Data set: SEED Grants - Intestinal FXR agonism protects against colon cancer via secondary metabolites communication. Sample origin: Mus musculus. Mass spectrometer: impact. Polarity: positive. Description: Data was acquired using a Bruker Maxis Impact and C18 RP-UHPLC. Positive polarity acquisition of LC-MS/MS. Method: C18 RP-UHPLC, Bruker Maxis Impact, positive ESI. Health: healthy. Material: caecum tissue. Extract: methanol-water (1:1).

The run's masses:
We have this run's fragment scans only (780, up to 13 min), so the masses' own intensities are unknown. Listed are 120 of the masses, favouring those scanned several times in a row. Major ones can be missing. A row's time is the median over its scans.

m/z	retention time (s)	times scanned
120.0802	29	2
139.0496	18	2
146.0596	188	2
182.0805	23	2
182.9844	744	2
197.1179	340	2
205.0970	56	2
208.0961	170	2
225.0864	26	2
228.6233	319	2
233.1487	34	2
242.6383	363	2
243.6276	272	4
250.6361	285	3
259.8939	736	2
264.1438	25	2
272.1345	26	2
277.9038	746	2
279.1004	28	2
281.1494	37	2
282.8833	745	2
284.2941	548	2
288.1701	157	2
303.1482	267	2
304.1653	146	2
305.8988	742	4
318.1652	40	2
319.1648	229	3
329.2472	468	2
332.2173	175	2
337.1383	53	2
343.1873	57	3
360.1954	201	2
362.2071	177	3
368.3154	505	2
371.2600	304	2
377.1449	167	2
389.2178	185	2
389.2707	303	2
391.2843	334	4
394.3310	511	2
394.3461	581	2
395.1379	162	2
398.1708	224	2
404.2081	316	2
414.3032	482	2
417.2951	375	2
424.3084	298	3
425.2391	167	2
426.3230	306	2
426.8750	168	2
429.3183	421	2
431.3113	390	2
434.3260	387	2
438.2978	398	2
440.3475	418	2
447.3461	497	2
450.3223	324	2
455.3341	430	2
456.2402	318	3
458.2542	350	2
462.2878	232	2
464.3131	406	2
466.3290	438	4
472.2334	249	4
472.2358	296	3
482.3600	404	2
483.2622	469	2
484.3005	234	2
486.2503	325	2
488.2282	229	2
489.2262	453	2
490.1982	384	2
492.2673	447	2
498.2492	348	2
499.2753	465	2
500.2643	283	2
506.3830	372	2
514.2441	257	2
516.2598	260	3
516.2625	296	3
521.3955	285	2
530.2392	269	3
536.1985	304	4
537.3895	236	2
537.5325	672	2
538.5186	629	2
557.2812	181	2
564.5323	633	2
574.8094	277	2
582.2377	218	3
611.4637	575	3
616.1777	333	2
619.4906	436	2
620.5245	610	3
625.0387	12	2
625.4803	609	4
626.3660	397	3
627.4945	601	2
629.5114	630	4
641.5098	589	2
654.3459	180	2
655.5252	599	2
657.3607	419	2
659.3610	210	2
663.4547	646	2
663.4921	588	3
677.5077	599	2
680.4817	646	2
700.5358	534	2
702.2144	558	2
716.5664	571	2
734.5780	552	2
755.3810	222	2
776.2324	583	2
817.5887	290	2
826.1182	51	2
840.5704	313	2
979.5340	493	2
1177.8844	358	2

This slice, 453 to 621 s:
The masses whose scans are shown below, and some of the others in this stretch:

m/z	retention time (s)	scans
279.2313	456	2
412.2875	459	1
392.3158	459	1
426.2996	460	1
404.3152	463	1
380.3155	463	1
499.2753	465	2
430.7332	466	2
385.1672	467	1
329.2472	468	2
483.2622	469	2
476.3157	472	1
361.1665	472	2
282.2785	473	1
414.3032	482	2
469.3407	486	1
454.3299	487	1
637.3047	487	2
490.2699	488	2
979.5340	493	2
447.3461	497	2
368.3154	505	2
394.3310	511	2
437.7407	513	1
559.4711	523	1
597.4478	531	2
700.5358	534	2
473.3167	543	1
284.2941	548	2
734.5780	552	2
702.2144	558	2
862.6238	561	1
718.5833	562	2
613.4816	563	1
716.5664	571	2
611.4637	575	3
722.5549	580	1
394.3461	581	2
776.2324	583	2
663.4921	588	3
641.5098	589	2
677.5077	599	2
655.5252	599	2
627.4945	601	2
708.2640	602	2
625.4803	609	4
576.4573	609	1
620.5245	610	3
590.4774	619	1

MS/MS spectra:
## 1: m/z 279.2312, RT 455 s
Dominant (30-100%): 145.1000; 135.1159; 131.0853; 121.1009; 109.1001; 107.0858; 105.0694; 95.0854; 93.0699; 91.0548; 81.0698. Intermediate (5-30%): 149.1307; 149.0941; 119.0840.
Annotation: Ion formula C18H31O2+; adduct and structure open. Confidence 1.00.
Peak formulas, by exact mass: 81.0698 = C6H9+ | 91.0548 = C7H7+ | 93.0699 = C7H9+ | 95.0854 = C7H11+ | 105.0694 = C8H9+ | 107.0858 = C8H11+ | 109.1001 = C8H13+ | 121.1009 = C9H13+ | 131.0853 = C10H11+ | 135.1159 = C10H15+ | 145.1000 = C11H13+

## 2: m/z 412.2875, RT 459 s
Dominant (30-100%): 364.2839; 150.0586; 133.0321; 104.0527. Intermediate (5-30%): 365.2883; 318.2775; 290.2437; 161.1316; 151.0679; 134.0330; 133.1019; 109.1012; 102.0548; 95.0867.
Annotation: A weak lead: FA 18:2 amide of methionine, C23H41NO3S, [M+H]+. Confidence 0.59.
Peak formulas, by exact mass: 102.0548 = C4H8NO2+ | 104.0527 = C4H10NS+ | 109.1012 = C8H13+ | 133.0321 = C5H9O2S+ | 150.0586 = C5H12NO2S+ | 161.1316 = C12H17+ | 318.2775 = C21H36NO+ | 364.2839 = C22H38NO3+

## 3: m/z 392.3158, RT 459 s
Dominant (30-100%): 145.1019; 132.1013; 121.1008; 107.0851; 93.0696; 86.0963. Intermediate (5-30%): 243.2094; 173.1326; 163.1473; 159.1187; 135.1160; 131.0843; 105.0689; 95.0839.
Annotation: [M+H]+ of C24H41NO3. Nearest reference: FA 18:3 amide of leucine; the fit is partial. Belongs to N-acyl amide.
Peak formulas, by exact mass: 86.0963 = C5H12N+ | 93.0696 = C7H9+ | 105.0689 = C8H9+ | 107.0851 = C8H11+ | 121.1008 = C9H13+ | 131.0843 = C10H11+ | 132.1013 = C6H14NO2+ | 135.1160 = C10H15+ | 163.1473 = C12H19+ | 173.1326 = C13H17+ | 243.2094 = C18H27+

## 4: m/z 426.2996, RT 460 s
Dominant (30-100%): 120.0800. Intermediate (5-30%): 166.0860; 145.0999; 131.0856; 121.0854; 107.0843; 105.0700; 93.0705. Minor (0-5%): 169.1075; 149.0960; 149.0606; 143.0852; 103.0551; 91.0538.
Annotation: C27H40NO3+; most likely C27H39NO3 as [M+H]+. No structure assigned. Confidence 0.95. Class: Carboxylic acids and derivatives.
Peak formulas, by exact mass: 91.0538 = C7H7+ | 93.0705 = C7H9+ | 105.0700 = C8H9+ | 107.0843 = C8H11+ | 120.0800 = C8H10N+ | 131.0856 = C10H11+ | 145.0999 = C11H13+ | 166.0860 = C9H12NO2+

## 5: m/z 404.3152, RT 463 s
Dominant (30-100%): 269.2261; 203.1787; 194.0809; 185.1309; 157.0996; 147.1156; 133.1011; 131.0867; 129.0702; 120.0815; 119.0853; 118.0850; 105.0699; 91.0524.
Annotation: Likely Phe-C16:0, CCCCCCCCCCCCCCCC(=O)NC(Cc1ccccc1)C(=O)O or a close isomer (C25H41NO3, [M+H]+). Confidence 0.76. Class: Carboxylic acids and derivatives.
Peak formulas, by exact mass: 105.0699 = C8H9+ | 118.0850 = C5H12NO2+ | 119.0853 = C9H11+ | 129.0702 = C10H9+ | 133.1011 = C10H13+ | 147.1156 = C11H15+ | 157.0996 = C12H13+ | 185.1309 = C14H17+ | 194.0809 = C10H12NO3+ | 203.1787 = C15H23+ | 269.2261 = C20H29+
Ranked candidates for C25H41NO3 [M+H]+: Phe-C16:0, CCCCCCCCCCCCCCCC(=O)NC(Cc1ccccc1)C(=O)O (0.14) | other (0.86)

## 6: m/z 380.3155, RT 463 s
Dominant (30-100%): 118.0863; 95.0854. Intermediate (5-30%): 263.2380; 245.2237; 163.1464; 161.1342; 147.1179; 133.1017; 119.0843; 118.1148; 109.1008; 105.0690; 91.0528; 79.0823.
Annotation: A weak lead: FA 18:2 amide of valine, C23H41NO3, [M+H]+. A better scan would help confirm this. Confidence 0.59.
Peak formulas, by exact mass: 95.0854 = C7H11+ | 105.0690 = C8H9+ | 109.1008 = C8H13+ | 118.0863 = C5H12NO2+ | 119.0843 = C9H11+ | 133.1017 = C10H13+

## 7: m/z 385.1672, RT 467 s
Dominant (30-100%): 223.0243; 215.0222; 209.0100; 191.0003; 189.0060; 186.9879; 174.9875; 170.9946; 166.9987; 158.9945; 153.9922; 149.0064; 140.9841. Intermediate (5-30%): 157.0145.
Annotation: Likely metal adduct ion. Confidence 0.65.

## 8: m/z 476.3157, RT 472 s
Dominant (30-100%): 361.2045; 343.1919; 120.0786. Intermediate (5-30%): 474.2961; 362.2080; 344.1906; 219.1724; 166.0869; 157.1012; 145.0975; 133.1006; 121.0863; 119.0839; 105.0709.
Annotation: A weak lead: FA 22:6 amide of phenylalanine, C31H41NO3, [M+H]+. Confidence 0.52.
Peak formulas, by exact mass: 121.0863 = C5H13O3+ | 133.1006 = C10H13+ | 157.1012 = C12H13+ | 219.1724 = C15H23O+ | 343.1919 = C24H25NO+• | 361.2045 = C24H27NO2+•

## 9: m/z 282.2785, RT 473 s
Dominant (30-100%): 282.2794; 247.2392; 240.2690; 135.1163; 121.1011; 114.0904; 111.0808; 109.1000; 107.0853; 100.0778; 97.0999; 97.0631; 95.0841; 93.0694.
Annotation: C18H36NO+; most likely C18H35NO as [M+H]+. No structure assigned. Confidence 0.80. Class: Fatty Acyls.
Peak formulas, by exact mass: 93.0694 = C7H9+ | 97.0999 = C7H13+ | 107.0853 = C8H11+ | 109.1000 = C8H13+ | 111.0808 = C7H11O+ | 114.0904 = C6H12NO+ | 121.1011 = C9H13+ | 135.1163 = C10H15+ | 240.2690 = C16H34N+ | 282.2794 = C18H36NO+ (precursor)

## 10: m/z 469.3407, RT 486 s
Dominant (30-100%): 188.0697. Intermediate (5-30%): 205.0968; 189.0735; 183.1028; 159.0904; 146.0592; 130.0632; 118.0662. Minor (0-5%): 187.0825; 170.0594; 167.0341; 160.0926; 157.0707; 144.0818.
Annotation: C29H45N2O3+; most likely C29H44N2O3 as [M+H]+. No structure assigned. Confidence 0.94. Class: Carboxylic acids and derivatives.
Peak formulas, by exact mass: 146.0592 = C9H8NO+ | 159.0904 = C10H11N2+ | 170.0594 = C11H8NO+ | 188.0697 = C11H10NO2+ | 205.0968 = C11H13N2O2+

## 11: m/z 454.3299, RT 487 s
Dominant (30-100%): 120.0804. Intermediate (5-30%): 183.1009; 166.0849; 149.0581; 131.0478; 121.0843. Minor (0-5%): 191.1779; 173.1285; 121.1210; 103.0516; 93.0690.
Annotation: Ion formula C29H44NO3+; adduct and structure open. Confidence 1.00. Class: Carboxylic acids and derivatives.
Peak formulas, by exact mass: 93.0690 = C7H9+ | 120.0804 = C8H10N+ | 131.0478 = C9H7O+ | 166.0849 = C9H12NO2+ | 183.1009 = C10H15O3+ | 191.1779 = C14H23+

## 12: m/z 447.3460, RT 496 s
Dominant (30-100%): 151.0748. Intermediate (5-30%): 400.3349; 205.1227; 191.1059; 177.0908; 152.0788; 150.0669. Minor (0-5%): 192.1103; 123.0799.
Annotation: Ion formula C28H47O4+; adduct and structure open. Confidence 1.00. Class: Prenol lipids.
Peak formulas, by exact mass: 123.0799 = C8H11O+ | 151.0748 = C9H11O2+ | 177.0908 = C11H13O2+ | 191.1059 = C12H15O2+ | 205.1227 = C13H17O2+

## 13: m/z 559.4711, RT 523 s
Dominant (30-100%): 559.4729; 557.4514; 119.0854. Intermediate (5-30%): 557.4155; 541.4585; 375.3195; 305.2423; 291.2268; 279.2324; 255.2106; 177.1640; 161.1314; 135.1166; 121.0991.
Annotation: Best ion formula, uncertain: C36H63O4+.

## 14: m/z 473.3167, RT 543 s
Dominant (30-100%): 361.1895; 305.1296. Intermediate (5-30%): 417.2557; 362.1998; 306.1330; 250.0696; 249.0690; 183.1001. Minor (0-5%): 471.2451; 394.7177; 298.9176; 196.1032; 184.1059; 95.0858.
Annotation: C29H46O3P+; most likely C29H45O3P as [M+H]+. No structure assigned. Confidence 0.91. Class: Benzene and substituted derivatives.
Peak formulas, by exact mass: 95.0858 = C7H11+ | 305.1296 = C17H22O3P+ | 361.1895 = C21H30O3P+ | 362.1998 = C21H31O3P+• | 417.2557 = C25H38O3P+
Ranked candidates for C29H45O3P [M+H]+: CC(C)(C)c1ccc(OP(C)(=O)Oc2ccc(C(C)(C)C)cc2C(C)(C)C)c(C(C)(C)C)c1 (0.25) | bis(2,4-ditert-butylphenyl) methyl phosphite, COP(Oc1ccc(C(C)(C)C)cc1C(C)(C)C)Oc1ccc(C(C)(C)C)cc1C(C)(C)C (0.14) | Cc1cc(C(C)(C)C)c(OP(O)Oc2ccc(C(C)(C)C)cc2C(C)(C)C)c(C(C)(C)C)c1 (0.11) | other (0.50)

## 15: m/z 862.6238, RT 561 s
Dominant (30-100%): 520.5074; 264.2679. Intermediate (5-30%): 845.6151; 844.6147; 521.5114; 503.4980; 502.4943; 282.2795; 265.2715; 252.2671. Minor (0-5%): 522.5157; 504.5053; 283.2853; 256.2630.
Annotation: C46H87NO13, seen as [M+H]+: Hex2Cer 18:1;O2/16:0. (dihexosylceramide).
Peak formulas, by exact mass: 252.2671 = C17H34N+ | 256.2630 = C16H34NO+ | 264.2679 = C18H34N+ | 282.2795 = C18H36NO+ | 520.5074 = C34H66NO2+ | 844.6147 = C46H86NO12+

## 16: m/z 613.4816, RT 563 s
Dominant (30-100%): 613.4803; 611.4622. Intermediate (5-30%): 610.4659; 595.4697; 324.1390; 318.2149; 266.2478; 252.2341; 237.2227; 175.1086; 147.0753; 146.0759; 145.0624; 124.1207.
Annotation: Best ion formula, uncertain: C34H65N2O7+. A better scan would help confirm this.

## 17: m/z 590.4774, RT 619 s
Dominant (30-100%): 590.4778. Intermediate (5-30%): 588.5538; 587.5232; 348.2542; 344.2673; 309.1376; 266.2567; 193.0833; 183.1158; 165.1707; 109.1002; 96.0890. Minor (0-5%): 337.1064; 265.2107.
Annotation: Fragments with one fitting formula: 109.1002 C8H13+.

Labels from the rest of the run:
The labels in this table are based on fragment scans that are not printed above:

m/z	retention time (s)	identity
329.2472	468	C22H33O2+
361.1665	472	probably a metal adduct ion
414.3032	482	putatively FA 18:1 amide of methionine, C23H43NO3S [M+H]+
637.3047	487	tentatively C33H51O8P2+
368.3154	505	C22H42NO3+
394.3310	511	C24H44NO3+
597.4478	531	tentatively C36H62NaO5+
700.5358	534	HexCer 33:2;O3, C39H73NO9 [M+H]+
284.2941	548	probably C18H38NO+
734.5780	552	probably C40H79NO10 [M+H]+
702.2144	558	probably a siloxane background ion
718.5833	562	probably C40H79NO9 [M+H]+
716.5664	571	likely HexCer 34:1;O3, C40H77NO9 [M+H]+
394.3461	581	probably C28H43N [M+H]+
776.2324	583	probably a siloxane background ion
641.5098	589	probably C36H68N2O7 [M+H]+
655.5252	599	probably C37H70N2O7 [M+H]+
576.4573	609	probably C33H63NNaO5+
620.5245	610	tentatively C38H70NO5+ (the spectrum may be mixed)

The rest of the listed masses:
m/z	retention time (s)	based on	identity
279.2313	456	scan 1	C18H31O2+
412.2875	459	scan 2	tentatively FA 18:2 amide of methionine, C23H41NO3S [M+H]+
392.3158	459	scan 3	tentatively FA 18:3 amide of leucine or an isomer, C24H41NO3 [M+H]+
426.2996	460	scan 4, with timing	probably C27H39NO3 [M+H]+, though it may just be [M+Na]+ of the molecule that gives 404.3152 (likely Phe-C16:0 or an isomer)
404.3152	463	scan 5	likely Phe-C16:0 or an isomer, C25H41NO3 [M+H]+
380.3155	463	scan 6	tentatively FA 18:2 amide of valine, C23H41NO3 [M+H]+
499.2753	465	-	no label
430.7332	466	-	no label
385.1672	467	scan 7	probably a metal adduct ion
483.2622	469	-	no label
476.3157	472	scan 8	tentatively FA 22:6 amide of phenylalanine, C31H41NO3 [M+H]+
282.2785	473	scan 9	probably C18H35NO [M+H]+
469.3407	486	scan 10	probably C29H44N2O3 [M+H]+
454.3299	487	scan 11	C29H44NO3+
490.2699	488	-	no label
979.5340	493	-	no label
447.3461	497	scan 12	C28H47O4+
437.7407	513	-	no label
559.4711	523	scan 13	tentatively C36H63O4+
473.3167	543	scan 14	probably C29H45O3P [M+H]+
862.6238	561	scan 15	putatively Hex2Cer 18:1;O2/16:0, C46H87NO13 [M+H]+
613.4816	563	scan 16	tentatively C34H65N2O7+
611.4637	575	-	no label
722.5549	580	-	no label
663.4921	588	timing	probably [M+Na]+ of the molecule that gives 641.5098 (C36H68N2O7)
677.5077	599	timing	probably [M+Na]+ of the molecule that gives 655.5252 (C37H70N2O7)
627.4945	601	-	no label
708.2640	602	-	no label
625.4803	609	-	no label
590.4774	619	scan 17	no label

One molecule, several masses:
- At 589 s, 2 masses probably come from one molecule, C36H68N2O7: 641.5098 [M+H]+ and 663.4921 [M+Na]+.
- At 599 s, 2 masses probably come from one molecule, C37H70N2O7: 655.5252 [M+H]+ and 677.5077 [M+Na]+.